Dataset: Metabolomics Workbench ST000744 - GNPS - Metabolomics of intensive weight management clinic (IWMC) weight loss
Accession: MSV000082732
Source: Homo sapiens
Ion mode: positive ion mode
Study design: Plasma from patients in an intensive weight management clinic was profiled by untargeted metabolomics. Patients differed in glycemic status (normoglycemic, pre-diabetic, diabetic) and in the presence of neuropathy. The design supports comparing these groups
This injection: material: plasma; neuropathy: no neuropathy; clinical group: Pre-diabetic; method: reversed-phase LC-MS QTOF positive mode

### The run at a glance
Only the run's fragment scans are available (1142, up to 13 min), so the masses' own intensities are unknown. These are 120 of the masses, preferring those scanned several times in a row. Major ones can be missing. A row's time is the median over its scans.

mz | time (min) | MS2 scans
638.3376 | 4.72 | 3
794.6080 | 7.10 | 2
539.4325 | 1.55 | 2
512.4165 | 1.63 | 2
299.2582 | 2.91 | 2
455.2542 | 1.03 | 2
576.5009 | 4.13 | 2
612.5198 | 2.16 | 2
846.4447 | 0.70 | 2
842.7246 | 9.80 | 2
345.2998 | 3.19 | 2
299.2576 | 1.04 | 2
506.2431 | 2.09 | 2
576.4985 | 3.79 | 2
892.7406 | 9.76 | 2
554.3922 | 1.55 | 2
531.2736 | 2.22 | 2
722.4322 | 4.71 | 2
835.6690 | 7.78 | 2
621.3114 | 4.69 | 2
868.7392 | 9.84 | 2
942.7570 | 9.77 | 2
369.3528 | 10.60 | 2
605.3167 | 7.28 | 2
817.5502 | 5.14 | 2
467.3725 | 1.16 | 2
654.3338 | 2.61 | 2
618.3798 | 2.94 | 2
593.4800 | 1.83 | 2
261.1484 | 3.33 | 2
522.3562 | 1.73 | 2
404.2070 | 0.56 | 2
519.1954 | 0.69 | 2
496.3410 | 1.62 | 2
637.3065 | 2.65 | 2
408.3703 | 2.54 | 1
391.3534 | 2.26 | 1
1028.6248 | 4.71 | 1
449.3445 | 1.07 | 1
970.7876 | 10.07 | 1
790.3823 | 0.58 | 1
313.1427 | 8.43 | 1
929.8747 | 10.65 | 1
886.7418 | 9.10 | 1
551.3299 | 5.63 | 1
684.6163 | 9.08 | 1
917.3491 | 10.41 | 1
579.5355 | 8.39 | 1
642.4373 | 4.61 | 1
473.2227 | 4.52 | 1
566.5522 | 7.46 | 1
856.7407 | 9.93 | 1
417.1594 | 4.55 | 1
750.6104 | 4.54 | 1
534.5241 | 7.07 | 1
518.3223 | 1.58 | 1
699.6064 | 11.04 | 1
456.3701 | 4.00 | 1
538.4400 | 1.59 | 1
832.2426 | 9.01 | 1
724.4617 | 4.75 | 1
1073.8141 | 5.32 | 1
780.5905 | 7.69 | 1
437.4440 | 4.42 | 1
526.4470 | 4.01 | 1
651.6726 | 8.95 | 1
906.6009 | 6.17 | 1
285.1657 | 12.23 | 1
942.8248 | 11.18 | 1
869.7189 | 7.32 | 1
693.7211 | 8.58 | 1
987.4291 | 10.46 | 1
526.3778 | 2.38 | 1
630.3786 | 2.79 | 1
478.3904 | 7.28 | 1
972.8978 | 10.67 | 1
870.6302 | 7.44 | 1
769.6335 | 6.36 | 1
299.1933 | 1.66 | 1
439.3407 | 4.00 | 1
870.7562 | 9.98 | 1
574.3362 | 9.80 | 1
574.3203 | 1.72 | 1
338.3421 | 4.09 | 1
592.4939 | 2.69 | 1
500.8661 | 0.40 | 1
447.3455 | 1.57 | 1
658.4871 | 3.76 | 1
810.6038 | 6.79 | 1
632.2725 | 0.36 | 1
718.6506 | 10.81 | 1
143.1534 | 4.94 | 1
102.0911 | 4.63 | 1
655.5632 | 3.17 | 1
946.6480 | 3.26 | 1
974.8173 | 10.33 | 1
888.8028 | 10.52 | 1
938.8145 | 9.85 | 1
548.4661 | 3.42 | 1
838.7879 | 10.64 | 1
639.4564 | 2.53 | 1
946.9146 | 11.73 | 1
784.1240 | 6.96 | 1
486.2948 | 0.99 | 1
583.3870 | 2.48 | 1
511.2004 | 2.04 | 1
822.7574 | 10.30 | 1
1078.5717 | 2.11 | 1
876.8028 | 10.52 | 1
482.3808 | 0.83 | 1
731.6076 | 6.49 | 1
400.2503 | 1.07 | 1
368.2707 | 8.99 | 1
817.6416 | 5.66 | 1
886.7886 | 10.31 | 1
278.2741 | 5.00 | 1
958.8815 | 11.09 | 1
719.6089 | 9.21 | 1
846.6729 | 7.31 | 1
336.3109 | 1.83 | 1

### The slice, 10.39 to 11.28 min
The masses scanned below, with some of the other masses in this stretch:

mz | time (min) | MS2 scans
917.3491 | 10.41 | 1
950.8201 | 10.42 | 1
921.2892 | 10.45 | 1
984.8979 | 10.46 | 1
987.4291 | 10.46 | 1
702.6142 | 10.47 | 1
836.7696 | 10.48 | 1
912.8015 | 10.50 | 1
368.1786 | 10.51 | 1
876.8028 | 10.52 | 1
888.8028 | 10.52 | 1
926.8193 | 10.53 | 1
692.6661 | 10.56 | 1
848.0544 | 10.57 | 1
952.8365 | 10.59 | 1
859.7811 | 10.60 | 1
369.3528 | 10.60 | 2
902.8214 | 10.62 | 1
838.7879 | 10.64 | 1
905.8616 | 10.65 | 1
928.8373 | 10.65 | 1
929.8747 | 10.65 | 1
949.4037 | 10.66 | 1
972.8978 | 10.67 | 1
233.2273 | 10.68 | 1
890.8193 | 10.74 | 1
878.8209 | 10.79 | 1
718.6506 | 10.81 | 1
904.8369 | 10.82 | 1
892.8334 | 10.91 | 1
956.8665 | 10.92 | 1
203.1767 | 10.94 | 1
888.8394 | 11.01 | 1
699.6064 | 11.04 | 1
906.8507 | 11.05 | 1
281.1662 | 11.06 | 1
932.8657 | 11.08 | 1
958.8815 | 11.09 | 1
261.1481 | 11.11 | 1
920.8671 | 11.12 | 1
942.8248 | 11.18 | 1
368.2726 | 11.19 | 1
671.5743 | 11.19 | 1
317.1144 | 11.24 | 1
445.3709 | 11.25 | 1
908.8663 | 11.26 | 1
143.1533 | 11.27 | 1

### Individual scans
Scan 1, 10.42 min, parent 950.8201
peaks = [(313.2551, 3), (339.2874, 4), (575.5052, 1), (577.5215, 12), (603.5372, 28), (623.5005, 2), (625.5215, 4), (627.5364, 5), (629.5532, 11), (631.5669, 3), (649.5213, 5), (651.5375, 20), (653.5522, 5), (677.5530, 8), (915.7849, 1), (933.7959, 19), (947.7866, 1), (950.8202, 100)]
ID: The ion is C61H108NO6+.
Peaks: 950.8202 C61H108NO6+ precursor | 933.7959 C61H105O6+ (NH3 lost) | 915.7849 C61H103O5+ (H2O + NH3 lost) | 677.5530 C45H73O4+ | 653.5522 C43H73O4+ | 651.5375 C43H71O4+ | 649.5213 C43H69O4+ | 631.5669 C41H75O4+ | 627.5364 C41H71O4+ | 625.5215 C41H69O4+ | 623.5005 C41H67O4+ | 603.5372 C39H71O4+ | 577.5215 C37H69O4+ | 575.5052 C37H67O4+

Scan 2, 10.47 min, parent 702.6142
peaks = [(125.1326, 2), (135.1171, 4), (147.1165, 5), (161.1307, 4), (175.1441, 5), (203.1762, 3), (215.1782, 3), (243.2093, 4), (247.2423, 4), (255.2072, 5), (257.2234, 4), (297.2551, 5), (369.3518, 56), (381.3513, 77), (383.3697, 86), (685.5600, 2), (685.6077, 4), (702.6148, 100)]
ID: Tentatively SE 28:1/20:5, CCC=CCC=CCC=CCC=CCC=CCCCC(=O)OC1CCC2(C)C(=CCC3C2CCC2(C)C(C(C)CCC(C)C(C)C)CCC32)C1 or a related isomer (C48H76O2, [M+NH4]+).
Peaks: 702.6148 C48H80NO2+ precursor | 383.3697 C28H47+ | 381.3513 C28H45+ | 369.3518 C27H45+ | 247.2423 C18H31+ | 147.1165 C11H15+ | 135.1171 C10H15+

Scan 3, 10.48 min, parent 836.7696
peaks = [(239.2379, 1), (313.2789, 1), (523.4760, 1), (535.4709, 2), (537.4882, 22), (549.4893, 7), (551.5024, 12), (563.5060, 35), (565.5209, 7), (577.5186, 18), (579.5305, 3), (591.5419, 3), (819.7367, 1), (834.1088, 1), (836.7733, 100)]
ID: [M+NH4]+ of TG 49:1, C52H98O6 (rule-based lipid annotation).
Peaks: 836.7733 C52H102NO6+ precursor | 577.5186 C37H69O4+ | 565.5209 C36H69O4+ | 563.5060 C36H67O4+ | 551.5024 C35H67O4+ | 549.4893 C35H65O4+ | 537.4882 C34H65O4+ | 535.4709 C34H63O4+

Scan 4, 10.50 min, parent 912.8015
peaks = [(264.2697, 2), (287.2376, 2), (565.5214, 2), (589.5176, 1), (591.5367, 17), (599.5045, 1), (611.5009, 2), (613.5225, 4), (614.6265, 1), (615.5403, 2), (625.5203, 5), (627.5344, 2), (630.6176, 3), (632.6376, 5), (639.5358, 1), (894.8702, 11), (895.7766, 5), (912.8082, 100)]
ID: The ion is C58H106NO6+.
Peaks: 912.8082 C58H106NO6+ precursor | 895.7766 C58H103O6+ (NH3 lost) | 639.5358 C42H71O4+ | 632.6376 C42H82NO2+ | 630.6176 C42H80NO2+ | 627.5344 C41H71O4+ | 625.5203 C41H69O4+ | 614.6265 C42H80NO+ | 613.5225 C40H69O4+ | 611.5009 C40H67O4+ | 599.5045 C39H67O4+ | 591.5367 C38H71O4+ | 589.5176 C38H69O4+ | 565.5214 C36H69O4+ | 287.2376 C20H31O+ | 264.2697 C18H34N+

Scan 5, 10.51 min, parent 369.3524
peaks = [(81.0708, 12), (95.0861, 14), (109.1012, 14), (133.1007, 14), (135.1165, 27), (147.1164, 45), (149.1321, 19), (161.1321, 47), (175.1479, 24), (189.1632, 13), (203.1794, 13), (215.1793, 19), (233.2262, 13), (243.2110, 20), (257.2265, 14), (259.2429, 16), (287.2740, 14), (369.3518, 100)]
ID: The ion is C27H45+.
Peaks: 369.3518 C27H45+ precursor | 287.2740 C21H35+ (C6H10 lost) | 259.2429 C19H31+ | 257.2265 C19H29+ | 243.2110 C18H27+ | 233.2262 C17H29+ | 215.1793 C16H23+ | 203.1794 C15H23+ | 189.1632 C14H21+ | 175.1479 C13H19+ | 161.1321 C12H17+ | 149.1321 C11H17+ | 147.1164 C11H15+ | 135.1165 C10H15+ | 133.1007 C10H13+ | 109.1012 C8H13+ | 95.0861 C7H11+ | 81.0708 C6H9+

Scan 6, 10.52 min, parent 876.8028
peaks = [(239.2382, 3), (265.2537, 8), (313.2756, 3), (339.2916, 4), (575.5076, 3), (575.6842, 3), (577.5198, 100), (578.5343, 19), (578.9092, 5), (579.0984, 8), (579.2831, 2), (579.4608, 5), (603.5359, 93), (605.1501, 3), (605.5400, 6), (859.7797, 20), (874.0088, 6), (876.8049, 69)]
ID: [M+NH4]+ of TG 52:2, C55H102O6 (rule-based lipid annotation).
Peaks: 876.8049 C55H106NO6+ precursor | 859.7797 C55H103O6+ (NH3 lost) | 603.5359 C39H71O4+ | 579.4608 C35H63O6+ | 577.5198 C37H69O4+ | 265.2537 C18H33O+

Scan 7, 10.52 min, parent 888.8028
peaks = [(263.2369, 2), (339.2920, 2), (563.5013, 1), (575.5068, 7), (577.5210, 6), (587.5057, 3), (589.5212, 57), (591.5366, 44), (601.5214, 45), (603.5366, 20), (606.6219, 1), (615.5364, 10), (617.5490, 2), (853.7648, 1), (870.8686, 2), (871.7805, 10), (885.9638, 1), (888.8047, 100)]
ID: Level 3: TG 53:3 | C56H102O6 | [M+NH4]+.
Peaks: 888.8047 C56H106NO6+ precursor | 871.7805 C56H103O6+ (NH3 lost) | 615.5364 C40H71O4+ | 603.5366 C39H71O4+ | 601.5214 C39H69O4+ | 591.5366 C38H71O4+ | 589.5212 C38H69O4+ | 587.5057 C38H67O4+ | 577.5210 C37H69O4+ | 575.5068 C37H67O4+

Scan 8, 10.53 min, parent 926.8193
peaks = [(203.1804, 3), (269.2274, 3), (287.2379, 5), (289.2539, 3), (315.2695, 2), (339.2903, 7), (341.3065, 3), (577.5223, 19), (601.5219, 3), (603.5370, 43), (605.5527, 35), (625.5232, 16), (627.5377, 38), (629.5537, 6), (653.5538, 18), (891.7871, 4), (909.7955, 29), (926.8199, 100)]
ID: The ion is C59H108NO6+.
Peaks: 926.8199 C59H108NO6+ precursor | 909.7955 C59H105O6+ (NH3 lost) | 653.5538 C43H73O4+ | 629.5537 C41H73O4+ | 627.5377 C41H71O4+ | 605.5527 C39H73O4+ | 603.5370 C39H71O4+ | 601.5219 C39H69O4+ | 341.3065 C21H41O3+ | 339.2903 C21H39O3+ | 315.2695 C22H35O+ | 289.2539 C20H33O+ | 287.2379 C20H31O+ | 269.2274 C20H29+ | 203.1804 C15H23+

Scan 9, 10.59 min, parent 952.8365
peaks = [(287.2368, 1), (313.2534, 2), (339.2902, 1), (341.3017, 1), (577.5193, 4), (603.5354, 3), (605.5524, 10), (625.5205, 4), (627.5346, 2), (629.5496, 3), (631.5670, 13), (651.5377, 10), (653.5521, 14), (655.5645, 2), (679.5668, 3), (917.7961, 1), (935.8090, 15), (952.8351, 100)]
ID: triacylglycerol; TG 58:6; C61H106O6; [M+NH4]+.
Peaks: 952.8351 C61H110NO6+ precursor | 935.8090 C61H107O6+ (NH3 lost) | 917.7961 C61H105O5+ (H2O + NH3 lost) | 679.5668 C45H75O4+ | 655.5645 C43H75O4+ | 653.5521 C43H73O4+ | 651.5377 C43H71O4+ | 631.5670 C41H75O4+ | 629.5496 C41H73O4+ | 627.5346 C41H71O4+ | 625.5205 C41H69O4+ | 605.5524 C39H73O4+ | 603.5354 C39H71O4+ | 577.5193 C37H69O4+ | 339.2902 C21H39O3+ | 313.2534 C22H33O+ | 287.2368 C20H31O+

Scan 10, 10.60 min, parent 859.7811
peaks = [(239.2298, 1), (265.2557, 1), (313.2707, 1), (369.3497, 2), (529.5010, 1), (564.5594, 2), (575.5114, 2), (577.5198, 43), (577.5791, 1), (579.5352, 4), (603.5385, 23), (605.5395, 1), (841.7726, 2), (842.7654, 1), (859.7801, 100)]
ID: Elutes with scan 6, and together they fit one molecule, C55H102O6, as [M+NH4]+ there and [M+H]+ here. The ion is then C55H103O6+.
Peaks: 859.7801 C55H103O6+ precursor | 603.5385 C39H71O4+ | 579.5352 C37H71O4+ | 577.5198 C37H69O4+

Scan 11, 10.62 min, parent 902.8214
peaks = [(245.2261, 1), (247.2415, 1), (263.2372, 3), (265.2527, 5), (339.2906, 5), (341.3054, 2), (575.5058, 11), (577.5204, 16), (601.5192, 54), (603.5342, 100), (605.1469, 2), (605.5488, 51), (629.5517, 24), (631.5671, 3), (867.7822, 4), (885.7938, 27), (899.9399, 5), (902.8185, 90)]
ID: triacylglycerol; TG 54:3; C57H104O6; [M+NH4]+.
Peaks: 902.8185 C57H108NO6+ precursor | 885.7938 C57H105O6+ (NH3 lost) | 629.5517 C41H73O4+ | 605.5488 C39H73O4+ | 603.5342 C39H71O4+ | 601.5192 C39H69O4+ | 577.5204 C37H69O4+ | 575.5058 C37H67O4+ | 339.2906 C21H39O3+ | 265.2527 C18H33O+

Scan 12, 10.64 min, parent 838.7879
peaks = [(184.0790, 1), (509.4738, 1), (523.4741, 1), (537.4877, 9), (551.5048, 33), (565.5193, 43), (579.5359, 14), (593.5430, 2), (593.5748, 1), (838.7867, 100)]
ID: Level 3: TG 49:0 | C52H100O6 | [M+NH4]+. Only the total of carbons and double bonds is known.
Peaks: 838.7867 C52H104NO6+ precursor | 579.5359 C37H71O4+ | 565.5193 C36H69O4+ | 551.5048 C35H67O4+ | 537.4877 C34H65O4+

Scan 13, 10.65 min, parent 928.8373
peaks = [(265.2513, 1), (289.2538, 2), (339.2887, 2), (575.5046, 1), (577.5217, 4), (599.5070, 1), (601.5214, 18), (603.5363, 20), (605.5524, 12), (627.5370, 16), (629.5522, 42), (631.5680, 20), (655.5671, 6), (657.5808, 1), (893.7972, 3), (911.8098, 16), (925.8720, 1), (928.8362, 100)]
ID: Level 3: TG 56:4 | C59H106O6 | [M+NH4]+.
Peaks: 928.8362 C59H110NO6+ precursor | 911.8098 C59H107O6+ (NH3 lost) | 893.7972 C59H105O5+ (H2O + NH3 lost) | 655.5671 C43H75O4+ | 631.5680 C41H75O4+ | 629.5522 C41H73O4+ | 627.5370 C41H71O4+ | 605.5524 C39H73O4+ | 603.5363 C39H71O4+ | 601.5214 C39H69O4+ | 577.5217 C37H69O4+ | 339.2887 C21H39O3+ | 289.2538 C20H33O+

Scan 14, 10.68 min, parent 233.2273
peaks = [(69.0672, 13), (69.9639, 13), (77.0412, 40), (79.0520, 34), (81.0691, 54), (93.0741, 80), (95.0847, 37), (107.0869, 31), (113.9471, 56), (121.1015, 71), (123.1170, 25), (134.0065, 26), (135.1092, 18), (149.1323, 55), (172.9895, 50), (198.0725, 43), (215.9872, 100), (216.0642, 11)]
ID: Small ions: 149.1323 C11H17+, 123.1170 C9H15+, 121.1015 C9H13+, 95.0847 C7H11+, 81.0691 C6H9+.

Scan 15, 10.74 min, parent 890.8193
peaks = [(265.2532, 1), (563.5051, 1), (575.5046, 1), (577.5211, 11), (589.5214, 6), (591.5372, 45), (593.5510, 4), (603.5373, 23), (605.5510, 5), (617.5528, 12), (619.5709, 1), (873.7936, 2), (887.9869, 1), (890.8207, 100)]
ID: Lipid: TG 53:2 (C56H104O6, [M+NH4]+).
Peaks: 890.8207 C56H108NO6+ precursor | 617.5528 C40H73O4+ | 605.5510 C39H73O4+ | 603.5373 C39H71O4+ | 593.5510 C38H73O4+ | 591.5372 C38H71O4+ | 589.5214 C38H69O4+ | 577.5211 C37H69O4+

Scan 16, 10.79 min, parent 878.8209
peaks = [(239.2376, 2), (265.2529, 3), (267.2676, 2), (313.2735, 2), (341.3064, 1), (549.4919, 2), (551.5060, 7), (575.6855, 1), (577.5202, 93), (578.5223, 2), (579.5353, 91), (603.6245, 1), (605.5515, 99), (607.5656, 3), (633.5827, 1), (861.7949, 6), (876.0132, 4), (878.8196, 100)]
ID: Level 3: TG 52:1 | C55H104O6 | [M+NH4]+.
Peaks: 878.8196 C55H108NO6+ precursor | 861.7949 C55H105O6+ (NH3 lost) | 605.5515 C39H73O4+ | 579.5353 C37H71O4+ | 577.5202 C37H69O4+ | 551.5060 C35H67O4+

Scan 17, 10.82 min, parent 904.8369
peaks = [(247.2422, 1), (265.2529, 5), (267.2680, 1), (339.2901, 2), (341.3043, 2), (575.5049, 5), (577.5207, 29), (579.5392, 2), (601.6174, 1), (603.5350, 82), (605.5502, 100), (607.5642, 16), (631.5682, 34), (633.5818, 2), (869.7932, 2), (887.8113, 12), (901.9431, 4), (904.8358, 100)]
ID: triacylglycerol; TG 54:2; C57H106O6; [M+NH4]+.
Peaks: 904.8358 C57H110NO6+ precursor | 887.8113 C57H107O6+ (NH3 lost) | 631.5682 C41H75O4+ | 607.5642 C39H75O4+ | 605.5502 C39H73O4+ | 603.5350 C39H71O4+ | 577.5207 C37H69O4+ | 575.5049 C37H67O4+ | 265.2529 C18H33O+

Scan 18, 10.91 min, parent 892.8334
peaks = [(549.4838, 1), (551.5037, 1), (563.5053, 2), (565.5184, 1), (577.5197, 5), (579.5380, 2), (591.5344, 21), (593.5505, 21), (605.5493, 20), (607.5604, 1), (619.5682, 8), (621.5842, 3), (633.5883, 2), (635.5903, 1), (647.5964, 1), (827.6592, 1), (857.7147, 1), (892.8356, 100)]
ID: Level 3: TG 53:1 | C56H106O6 | [M+NH4]+.
Peaks: 892.8356 C56H110NO6+ precursor | 621.5842 C40H77O4+ | 619.5682 C40H75O4+ | 605.5493 C39H73O4+ | 593.5505 C38H73O4+ | 591.5344 C38H71O4+ | 579.5380 C37H71O4+ | 577.5197 C37H69O4+ | 565.5184 C36H69O4+ | 563.5053 C36H67O4+

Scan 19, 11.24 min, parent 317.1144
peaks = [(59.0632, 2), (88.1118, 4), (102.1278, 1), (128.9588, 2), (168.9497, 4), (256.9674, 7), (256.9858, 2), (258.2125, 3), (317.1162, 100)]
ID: Small ions: 102.1278 C6H16N+, 88.1118 C5H14N+.

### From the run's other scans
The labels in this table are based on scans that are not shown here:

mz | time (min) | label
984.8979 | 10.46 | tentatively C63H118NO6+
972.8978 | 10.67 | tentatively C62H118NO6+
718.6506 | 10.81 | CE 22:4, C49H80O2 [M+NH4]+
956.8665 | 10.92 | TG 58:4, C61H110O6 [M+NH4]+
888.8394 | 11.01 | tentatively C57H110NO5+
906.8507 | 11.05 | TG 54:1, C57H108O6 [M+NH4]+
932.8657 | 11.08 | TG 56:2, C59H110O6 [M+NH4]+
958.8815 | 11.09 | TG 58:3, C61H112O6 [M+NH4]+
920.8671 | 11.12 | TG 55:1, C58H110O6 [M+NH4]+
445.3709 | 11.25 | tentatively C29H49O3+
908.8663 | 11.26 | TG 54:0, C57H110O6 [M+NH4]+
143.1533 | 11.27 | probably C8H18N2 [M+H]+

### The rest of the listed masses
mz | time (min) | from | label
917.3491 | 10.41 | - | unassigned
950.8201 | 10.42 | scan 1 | C61H108NO6+
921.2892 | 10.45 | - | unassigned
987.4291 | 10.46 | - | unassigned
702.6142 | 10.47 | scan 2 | tentatively SE 28:1/20:5 or an isomer, C48H76O2 [M+NH4]+
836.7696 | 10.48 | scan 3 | TG 49:1, C52H98O6 [M+NH4]+
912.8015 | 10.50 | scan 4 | C58H106NO6+
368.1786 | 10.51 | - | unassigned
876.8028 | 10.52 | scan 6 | TG 52:2, C55H102O6 [M+NH4]+
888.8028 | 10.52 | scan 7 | TG 53:3, C56H102O6 [M+NH4]+
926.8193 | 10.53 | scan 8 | C59H108NO6+
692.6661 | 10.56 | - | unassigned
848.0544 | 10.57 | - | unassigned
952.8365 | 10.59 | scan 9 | TG 58:6, C61H106O6 [M+NH4]+
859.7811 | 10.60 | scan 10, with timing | probably [M+H]+ of the molecule that gives 876.8028 (TG 52:2)
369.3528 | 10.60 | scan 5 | C27H45+
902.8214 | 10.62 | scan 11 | TG 54:3, C57H104O6 [M+NH4]+
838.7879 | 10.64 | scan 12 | TG 49:0, C52H100O6 [M+NH4]+
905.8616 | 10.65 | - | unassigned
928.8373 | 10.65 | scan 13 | TG 56:4, C59H106O6 [M+NH4]+
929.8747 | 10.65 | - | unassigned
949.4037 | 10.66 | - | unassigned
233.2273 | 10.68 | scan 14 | unassigned
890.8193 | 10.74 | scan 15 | TG 53:2, C56H104O6 [M+NH4]+
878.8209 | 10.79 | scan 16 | TG 52:1, C55H104O6 [M+NH4]+
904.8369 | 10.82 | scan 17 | TG 54:2, C57H106O6 [M+NH4]+
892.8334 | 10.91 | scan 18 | TG 53:1, C56H106O6 [M+NH4]+
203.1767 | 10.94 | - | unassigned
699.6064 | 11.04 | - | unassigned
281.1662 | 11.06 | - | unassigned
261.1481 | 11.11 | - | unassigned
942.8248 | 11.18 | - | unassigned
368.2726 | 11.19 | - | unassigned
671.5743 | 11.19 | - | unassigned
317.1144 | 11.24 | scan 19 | unassigned

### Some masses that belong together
- At 10.52 min, 2 masses probably come from one molecule, TG 52:2 (C55H102O6): 876.8028 [M+NH4]+ and 859.7811 [M+H]+.